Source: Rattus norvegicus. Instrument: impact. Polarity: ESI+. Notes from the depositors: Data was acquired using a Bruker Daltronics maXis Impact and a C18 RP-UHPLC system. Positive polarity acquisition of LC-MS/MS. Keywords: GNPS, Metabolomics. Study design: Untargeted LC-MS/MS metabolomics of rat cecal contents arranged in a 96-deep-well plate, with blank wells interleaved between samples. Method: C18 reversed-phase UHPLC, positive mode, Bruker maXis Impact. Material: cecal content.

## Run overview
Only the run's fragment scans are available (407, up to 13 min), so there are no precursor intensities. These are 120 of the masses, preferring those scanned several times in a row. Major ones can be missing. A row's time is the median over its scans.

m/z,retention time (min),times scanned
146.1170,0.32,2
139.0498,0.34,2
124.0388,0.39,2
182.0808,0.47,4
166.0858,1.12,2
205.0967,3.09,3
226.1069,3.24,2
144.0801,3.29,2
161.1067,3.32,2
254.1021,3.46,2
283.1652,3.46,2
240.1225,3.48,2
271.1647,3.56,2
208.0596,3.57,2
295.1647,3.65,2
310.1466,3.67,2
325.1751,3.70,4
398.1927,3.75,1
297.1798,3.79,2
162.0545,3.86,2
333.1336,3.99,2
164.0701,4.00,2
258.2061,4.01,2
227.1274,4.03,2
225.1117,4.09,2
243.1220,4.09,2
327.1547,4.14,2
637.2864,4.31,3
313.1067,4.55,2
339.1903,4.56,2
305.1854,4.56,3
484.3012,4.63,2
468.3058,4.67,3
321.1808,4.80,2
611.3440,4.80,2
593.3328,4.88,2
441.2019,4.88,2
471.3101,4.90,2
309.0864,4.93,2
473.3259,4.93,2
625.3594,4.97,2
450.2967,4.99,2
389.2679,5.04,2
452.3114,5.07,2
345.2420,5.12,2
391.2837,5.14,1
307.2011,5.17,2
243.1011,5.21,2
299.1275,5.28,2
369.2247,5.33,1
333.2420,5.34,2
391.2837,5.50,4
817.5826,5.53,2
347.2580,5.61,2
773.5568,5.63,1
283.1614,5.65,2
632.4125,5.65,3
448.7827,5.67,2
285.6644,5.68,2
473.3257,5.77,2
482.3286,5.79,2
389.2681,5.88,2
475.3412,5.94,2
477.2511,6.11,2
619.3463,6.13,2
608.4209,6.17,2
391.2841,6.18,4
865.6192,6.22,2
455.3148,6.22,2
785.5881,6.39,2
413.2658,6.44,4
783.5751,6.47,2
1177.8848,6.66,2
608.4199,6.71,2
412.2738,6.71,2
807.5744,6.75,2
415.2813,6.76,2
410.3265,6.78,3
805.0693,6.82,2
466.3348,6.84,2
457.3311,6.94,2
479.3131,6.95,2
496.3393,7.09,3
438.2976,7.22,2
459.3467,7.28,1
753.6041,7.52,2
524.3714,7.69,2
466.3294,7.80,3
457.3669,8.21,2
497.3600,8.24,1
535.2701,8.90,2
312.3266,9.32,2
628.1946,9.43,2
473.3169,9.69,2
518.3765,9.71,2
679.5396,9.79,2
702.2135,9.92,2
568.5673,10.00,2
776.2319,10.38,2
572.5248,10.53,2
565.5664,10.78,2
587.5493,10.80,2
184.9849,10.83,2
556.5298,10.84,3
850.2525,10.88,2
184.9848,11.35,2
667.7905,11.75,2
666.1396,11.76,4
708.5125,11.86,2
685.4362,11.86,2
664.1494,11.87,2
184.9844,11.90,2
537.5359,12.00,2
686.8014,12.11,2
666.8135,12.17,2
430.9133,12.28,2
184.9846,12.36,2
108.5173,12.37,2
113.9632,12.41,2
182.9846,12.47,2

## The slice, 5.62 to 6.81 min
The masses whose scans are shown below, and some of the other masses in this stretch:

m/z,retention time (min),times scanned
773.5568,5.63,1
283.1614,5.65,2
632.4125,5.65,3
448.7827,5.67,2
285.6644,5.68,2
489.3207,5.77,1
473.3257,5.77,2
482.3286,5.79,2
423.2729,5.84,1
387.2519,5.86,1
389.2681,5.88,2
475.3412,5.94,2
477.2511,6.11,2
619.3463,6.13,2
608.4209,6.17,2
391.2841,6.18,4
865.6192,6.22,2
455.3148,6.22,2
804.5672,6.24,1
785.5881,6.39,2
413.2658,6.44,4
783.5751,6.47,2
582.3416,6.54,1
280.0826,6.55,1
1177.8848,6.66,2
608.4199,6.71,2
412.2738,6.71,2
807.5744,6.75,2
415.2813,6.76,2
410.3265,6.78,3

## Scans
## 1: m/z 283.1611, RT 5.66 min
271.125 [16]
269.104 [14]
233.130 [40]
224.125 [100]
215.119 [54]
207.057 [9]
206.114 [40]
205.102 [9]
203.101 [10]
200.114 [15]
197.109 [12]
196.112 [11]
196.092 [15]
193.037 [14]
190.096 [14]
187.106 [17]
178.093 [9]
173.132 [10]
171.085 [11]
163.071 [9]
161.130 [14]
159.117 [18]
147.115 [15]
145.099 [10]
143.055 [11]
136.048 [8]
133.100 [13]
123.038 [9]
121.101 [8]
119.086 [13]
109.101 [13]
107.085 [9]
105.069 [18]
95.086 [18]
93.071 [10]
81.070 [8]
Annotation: Fragments with one fitting formula: 109.101 C8H13+, 81.070 C6H9+. Formula: undetermined. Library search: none.

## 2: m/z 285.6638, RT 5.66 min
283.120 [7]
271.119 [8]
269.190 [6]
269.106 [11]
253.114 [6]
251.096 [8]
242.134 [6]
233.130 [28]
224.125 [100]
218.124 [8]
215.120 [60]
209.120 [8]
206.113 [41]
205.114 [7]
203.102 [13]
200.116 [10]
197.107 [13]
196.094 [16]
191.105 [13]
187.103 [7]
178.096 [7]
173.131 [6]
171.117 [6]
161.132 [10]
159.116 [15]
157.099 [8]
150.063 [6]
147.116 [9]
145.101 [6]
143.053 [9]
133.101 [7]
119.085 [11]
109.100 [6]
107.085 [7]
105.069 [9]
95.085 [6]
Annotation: Formula: undetermined. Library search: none.

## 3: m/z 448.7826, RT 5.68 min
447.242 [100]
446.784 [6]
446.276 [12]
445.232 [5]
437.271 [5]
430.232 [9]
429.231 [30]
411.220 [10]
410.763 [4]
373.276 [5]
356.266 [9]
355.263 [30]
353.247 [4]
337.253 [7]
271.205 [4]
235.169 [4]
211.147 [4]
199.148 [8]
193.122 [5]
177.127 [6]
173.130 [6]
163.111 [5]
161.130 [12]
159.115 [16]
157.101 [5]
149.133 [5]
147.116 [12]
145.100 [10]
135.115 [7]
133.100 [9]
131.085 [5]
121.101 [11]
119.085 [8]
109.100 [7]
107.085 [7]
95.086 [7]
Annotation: Fragments with one fitting formula: 163.111 C11H15O+, 147.116 C11H15+, 145.100 C11H13+, 131.085 C10H11+, 121.101 C9H13+, 119.085 C9H11+, 109.100 C8H13+, 107.085 C8H11+, 95.086 C7H11+. Formula: undetermined. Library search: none.

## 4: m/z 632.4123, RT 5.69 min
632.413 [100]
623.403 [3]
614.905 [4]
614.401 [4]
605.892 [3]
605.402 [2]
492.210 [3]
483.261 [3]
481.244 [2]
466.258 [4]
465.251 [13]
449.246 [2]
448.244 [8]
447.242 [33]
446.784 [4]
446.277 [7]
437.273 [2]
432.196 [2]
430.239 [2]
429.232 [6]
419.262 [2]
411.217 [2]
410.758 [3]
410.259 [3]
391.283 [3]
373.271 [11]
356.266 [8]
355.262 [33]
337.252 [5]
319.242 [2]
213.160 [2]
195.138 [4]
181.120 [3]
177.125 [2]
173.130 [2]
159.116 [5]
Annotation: Mass differences fit H2O to 614.401. Fragments with one fitting formula: 159.116 C12H15+. Formula: undetermined. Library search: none.

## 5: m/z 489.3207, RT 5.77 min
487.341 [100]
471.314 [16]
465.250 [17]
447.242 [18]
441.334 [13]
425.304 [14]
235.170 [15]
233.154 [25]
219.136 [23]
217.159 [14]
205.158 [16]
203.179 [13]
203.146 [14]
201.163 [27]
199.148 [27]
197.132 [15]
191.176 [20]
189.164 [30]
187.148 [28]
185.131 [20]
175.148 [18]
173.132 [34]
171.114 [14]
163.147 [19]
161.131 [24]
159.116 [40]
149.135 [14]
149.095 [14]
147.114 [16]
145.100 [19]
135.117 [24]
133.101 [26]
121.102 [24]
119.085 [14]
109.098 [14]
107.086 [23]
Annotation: Tentative composition C29H45O6+.
Peak assignments: m/z 119.085 C9H11+ | m/z 133.101 C10H13+ | m/z 135.117 C10H15+ | m/z 145.100 C11H13+ | m/z 149.095 C10H13O+ | m/z 159.116 C12H15+ | m/z 161.131 C12H17+ | m/z 163.147 C12H19+ | m/z 173.132 C13H17+ | m/z 175.148 C13H19+ | m/z 185.131 C14H17+ | m/z 187.148 C14H19+ | m/z 189.164 C14H21+ | m/z 197.132 C15H17+ | m/z 199.148 C15H19+ | m/z 201.163 C15H21+ | m/z 203.179 C15H23+ | m/z 205.158 C14H21O+ | m/z 219.136 C14H19O2+ | m/z 425.304 C28H41O3+ (loss of CH2O2 + H2O)

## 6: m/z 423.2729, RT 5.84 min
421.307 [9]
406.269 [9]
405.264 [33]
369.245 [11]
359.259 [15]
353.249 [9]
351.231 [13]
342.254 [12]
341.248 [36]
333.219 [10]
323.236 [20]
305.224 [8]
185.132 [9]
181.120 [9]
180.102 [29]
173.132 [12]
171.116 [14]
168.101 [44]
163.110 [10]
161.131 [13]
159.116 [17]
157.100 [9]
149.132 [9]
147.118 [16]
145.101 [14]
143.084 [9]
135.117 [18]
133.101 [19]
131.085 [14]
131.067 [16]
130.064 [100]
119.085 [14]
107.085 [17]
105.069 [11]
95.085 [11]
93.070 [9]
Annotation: Tentative composition C24H39O6+. This scan alone may not settle the call.

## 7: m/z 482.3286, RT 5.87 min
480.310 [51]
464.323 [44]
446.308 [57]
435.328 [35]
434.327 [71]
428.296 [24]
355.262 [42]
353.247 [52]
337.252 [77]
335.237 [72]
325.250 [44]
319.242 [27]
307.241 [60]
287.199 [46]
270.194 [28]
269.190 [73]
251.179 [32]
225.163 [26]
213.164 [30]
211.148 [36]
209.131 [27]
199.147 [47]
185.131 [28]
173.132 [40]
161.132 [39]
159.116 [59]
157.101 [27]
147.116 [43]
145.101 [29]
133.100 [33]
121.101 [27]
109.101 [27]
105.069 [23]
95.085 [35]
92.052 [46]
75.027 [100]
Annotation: C27H48NO4S+; most likely C27H47NO4S as [M+H]+. No structure assigned. This scan alone may not settle the call.
Peak assignments: m/z 75.027 C3H7S+ | m/z 92.052 C3H10NS+ | m/z 95.085 C7H11+ | m/z 105.069 C8H9+ | m/z 109.101 C8H13+ | m/z 121.101 C9H13+ | m/z 133.100 C10H13+ | m/z 145.101 C11H13+ | m/z 147.116 C11H15+ | m/z 157.101 C12H13+ | m/z 159.116 C12H15+ | m/z 161.132 C12H17+ | m/z 173.132 C13H17+ | m/z 185.131 C14H17+ | m/z 199.147 C15H19+ | m/z 209.131 C16H17+ | m/z 211.148 C16H19+ | m/z 225.163 C17H21+ | m/z 251.179 C19H23+ | m/z 287.199 C19H27O2+ | m/z 319.242 C24H31+ | m/z 335.237 C24H31O+ | m/z 337.252 C24H33O+ | m/z 353.247 C24H33O2+ | m/z 355.262 C24H35O2+ | m/z 428.296 C27H42NOS+ (loss of 3 H2O) | m/z 446.308 C27H44NO2S+ (loss of 2 H2O)
Candidates for C27H47NO4S [M+H]+, with the chance of each: 0.45 CSCCNC(=O)CCC(C)C1CCC2C3C(O)C(O)C4CC(O)CCC4(C)C3CCC12C | 0.10 CSCCNC(=O)CCC(C)C1CCC2C3C(O)CC4CC(O)CCC4(C)C3CC(O)C12C | 0.04 CSCCNC1CCC2(C)C(C1)CC(O)C1C2CC(O)C2(C)C(C(C)CCC(=O)O)CCC12 | 0.41 something else

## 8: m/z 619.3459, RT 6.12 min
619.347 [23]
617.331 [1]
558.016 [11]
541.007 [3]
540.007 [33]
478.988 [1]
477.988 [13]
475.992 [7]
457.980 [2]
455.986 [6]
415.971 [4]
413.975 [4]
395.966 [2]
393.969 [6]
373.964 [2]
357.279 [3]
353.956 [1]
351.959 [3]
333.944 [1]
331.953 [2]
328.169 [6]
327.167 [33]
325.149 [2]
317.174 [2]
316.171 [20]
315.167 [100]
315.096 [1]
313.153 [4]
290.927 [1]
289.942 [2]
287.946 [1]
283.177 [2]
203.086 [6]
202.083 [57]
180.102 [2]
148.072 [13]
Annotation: Likely Stercobilinogen, CCC1C(=O)NC(Cc2[nH]c(Cc3[nH]c(CC4NC(=O)C(C)C4CC)c(C)c3CCC(=O)O)c(CCC(=O)O)c2C)C1C (C33H48N4O6, [M+Na]+).
Peak assignments: m/z 148.072 C7H11NNaO+ | m/z 202.083 C10H13NNaO2+ | m/z 327.167 C17H24N2NaO3+ | m/z 619.347 C33H48N4NaO6+ (precursor)
Candidates for C33H48N4O6 [M+Na]+, with the chance of each: 0.71 Stercobilinogen, CCC1C(=O)NC(Cc2[nH]c(Cc3[nH]c(CC4NC(=O)C(C)C4CC)c(C)c3CCC(=O)O)c(CCC(=O)O)c2C)C1C | 0.29 something else

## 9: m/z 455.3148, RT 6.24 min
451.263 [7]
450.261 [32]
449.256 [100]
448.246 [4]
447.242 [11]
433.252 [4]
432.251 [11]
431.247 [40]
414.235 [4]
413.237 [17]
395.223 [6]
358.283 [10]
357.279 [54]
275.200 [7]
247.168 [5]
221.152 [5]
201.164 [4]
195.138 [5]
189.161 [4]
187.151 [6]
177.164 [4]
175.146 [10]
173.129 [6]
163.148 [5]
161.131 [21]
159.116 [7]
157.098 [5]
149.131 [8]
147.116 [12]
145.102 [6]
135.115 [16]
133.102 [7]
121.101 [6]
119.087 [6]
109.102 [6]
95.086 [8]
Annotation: Fragments with one fitting formula: 161.131 C12H17+, 159.116 C12H15+, 149.131 C11H17+, 147.116 C11H15+, 135.115 C10H15+, 121.101 C9H13+. Formula: undetermined. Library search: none.

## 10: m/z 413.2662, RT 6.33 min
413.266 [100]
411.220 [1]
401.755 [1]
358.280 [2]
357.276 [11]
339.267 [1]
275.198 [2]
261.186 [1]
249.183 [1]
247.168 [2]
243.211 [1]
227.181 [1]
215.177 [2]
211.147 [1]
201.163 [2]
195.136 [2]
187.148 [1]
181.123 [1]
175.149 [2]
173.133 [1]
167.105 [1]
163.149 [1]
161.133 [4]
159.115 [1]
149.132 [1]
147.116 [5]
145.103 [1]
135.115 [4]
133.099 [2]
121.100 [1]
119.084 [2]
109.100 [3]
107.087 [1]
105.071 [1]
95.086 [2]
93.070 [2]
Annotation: C24H38NaO4+; most likely C24H38O4 as [M+Na]+. No structure assigned.
Peak assignments: m/z 93.070 C7H9+ | m/z 95.086 C7H11+ | m/z 109.100 C8H13+ | m/z 119.084 C9H11+ | m/z 121.100 C9H13+ | m/z 147.116 C11H15+ | m/z 149.132 C11H17+ | m/z 187.148 C14H19+ | m/z 195.136 C12H19O2+ | m/z 201.163 C15H21+ | m/z 211.147 C16H19+ | m/z 243.211 C18H27+ | m/z 247.168 C16H23O2+ | m/z 249.183 C16H25O2+ | m/z 339.267 C24H35O+ | m/z 413.266 C24H38NaO4+ (precursor)
Candidates for C24H38O4 [M+Na]+, with the chance of each: 0.15 3alpha,12beta-Dihydroxy-5beta-chol-9(11)-en-24-oic Acid, CC(CCC(=O)O)C1CCC2C3CCC4CC(O)CCC4(C)C3=CC(O)C12C | 0.09 7alpha-hydroxy-3-oxo-5beta-cholan-24-oate, CC(CCC(=O)O)C1CCC2C3C(O)CC4CC(=O)CCC4(C)C3CCC12C | 0.04 3beta,6beta-Dihydroxychol-4-en-24-oic Acid, CC(CCC(=O)O)C1CCC2C3CC(O)C4=CC(O)CCC4(C)C3CCC12C | 0.72 something else

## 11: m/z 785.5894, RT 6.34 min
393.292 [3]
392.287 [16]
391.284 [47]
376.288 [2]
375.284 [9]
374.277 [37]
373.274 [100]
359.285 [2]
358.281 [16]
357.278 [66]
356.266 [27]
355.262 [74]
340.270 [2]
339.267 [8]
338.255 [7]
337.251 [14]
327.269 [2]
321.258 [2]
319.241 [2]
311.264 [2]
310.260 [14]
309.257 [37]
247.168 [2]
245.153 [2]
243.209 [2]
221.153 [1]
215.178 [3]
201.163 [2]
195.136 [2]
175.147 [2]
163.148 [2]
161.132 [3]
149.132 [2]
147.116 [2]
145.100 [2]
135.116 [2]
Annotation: Tentative composition C48H81O8+.
Peak assignments: m/z 309.257 C23H33+ | m/z 337.251 C24H33O+ | m/z 339.267 C24H35O+ | m/z 355.262 C24H35O2+ | m/z 357.278 C24H37O2+ | m/z 373.274 C24H37O3+ | m/z 391.284 C24H39O4+

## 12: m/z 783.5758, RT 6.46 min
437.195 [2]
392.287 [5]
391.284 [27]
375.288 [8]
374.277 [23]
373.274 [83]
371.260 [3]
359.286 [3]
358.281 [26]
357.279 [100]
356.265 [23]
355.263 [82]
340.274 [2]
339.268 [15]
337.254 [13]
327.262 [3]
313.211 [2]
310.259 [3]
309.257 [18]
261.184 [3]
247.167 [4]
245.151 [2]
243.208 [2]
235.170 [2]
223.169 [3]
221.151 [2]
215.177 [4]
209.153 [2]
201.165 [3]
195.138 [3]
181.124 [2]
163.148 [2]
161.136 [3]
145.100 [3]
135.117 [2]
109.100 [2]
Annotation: Tentative composition C48H79O8+.
Peak assignments: m/z 247.167 C16H23O2+ | m/z 309.257 C23H33+ | m/z 339.268 C24H35O+ | m/z 355.263 C24H35O2+ | m/z 357.279 C24H37O2+ | m/z 373.274 C24H37O3+ | m/z 375.288 C24H39O3+ | m/z 391.284 C24H39O4+
Candidates for C48H78O8 [M+H]+, with the chance of each: 0.29 CC(CCC(=O)OC1CCC2(C)C(C1)CC(O)C1C2CC(O)C2(C)C(C(C)CCC(=O)O)CCC12)C1CCC2C3CCC4CC(O)CCC4(C)C3CC(O)C12C | 0.14 CC(CCC(=O)O)C1CCC2C3C(O)CC4CC(OC(=O)CCC(C)C5CCC6C7C(O)CC8CC(O)CCC8(C)C7CC(O)C56C)CCC4(C)C3CCC12C | 0.04 CC(CCC(=O)OC1CCC2(C)C(C1)CC(O)C1C2CC(O)C2(C)C(C(C)CCC(=O)O)CCC12)C1CCC2C3C(O)CC4CC(O)CCC4(C)C3CCC12C | 0.53 something else

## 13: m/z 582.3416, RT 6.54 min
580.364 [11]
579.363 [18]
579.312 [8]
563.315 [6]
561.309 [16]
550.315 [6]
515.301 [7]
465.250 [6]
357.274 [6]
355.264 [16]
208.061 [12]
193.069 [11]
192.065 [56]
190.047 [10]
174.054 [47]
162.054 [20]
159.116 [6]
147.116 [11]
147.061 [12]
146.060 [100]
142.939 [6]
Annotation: Fragments with one fitting formula: 159.116 C12H15+, 147.116 C11H15+. Formula: undetermined. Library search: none.

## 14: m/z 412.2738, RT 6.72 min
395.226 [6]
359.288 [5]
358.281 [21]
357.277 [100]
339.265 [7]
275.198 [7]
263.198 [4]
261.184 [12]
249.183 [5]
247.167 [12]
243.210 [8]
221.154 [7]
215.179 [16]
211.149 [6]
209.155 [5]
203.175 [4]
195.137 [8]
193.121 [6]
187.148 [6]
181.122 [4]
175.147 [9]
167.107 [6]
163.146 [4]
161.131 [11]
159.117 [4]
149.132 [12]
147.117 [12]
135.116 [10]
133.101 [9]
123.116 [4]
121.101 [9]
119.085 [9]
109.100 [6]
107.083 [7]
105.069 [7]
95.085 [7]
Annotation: Fragments with one fitting formula: 161.131 C12H17+, 149.132 C11H17+, 147.117 C11H15+, 135.116 C10H15+, 133.101 C10H13+, 121.101 C9H13+, 119.085 C9H11+, 109.100 C8H13+, 105.069 C8H9+, 95.085 C7H11+. Formula: undetermined. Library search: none.

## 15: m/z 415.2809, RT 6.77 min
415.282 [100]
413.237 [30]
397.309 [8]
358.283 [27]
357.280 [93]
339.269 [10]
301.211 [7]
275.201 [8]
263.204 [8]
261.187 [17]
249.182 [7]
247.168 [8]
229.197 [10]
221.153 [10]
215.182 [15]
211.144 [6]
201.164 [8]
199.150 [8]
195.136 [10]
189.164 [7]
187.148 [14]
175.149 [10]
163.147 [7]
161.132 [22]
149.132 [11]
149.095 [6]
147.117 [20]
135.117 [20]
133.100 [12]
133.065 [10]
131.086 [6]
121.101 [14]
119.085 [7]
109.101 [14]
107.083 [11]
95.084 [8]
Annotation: Ion formula C24H40NaO4+; adduct and structure open.

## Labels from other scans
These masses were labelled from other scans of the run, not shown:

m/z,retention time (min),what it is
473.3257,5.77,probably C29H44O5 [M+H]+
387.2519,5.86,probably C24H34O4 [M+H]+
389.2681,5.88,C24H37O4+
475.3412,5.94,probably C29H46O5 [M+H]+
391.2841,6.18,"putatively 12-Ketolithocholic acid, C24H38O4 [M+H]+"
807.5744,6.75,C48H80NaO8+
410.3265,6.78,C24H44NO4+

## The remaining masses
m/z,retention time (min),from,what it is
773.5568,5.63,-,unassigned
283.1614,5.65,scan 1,unassigned
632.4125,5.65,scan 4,unassigned
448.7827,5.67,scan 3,unassigned
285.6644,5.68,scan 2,unassigned
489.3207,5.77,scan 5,tentatively C29H45O6+
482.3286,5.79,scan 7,probably C27H47NO4S [M+H]+
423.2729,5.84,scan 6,tentatively C24H39O6+
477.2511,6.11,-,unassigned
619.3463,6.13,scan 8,"likely Stercobilinogen, C33H48N4O6 [M+Na]+"
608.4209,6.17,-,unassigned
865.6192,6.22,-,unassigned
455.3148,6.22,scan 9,unassigned
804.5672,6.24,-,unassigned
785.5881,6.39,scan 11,tentatively C48H81O8+
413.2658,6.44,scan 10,probably C24H38O4 [M+Na]+
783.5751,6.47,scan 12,tentatively C48H79O8+
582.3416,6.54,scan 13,unassigned
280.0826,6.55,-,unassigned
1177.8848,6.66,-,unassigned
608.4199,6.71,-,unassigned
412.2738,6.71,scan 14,unassigned
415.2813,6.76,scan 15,probably C24H40NaO4+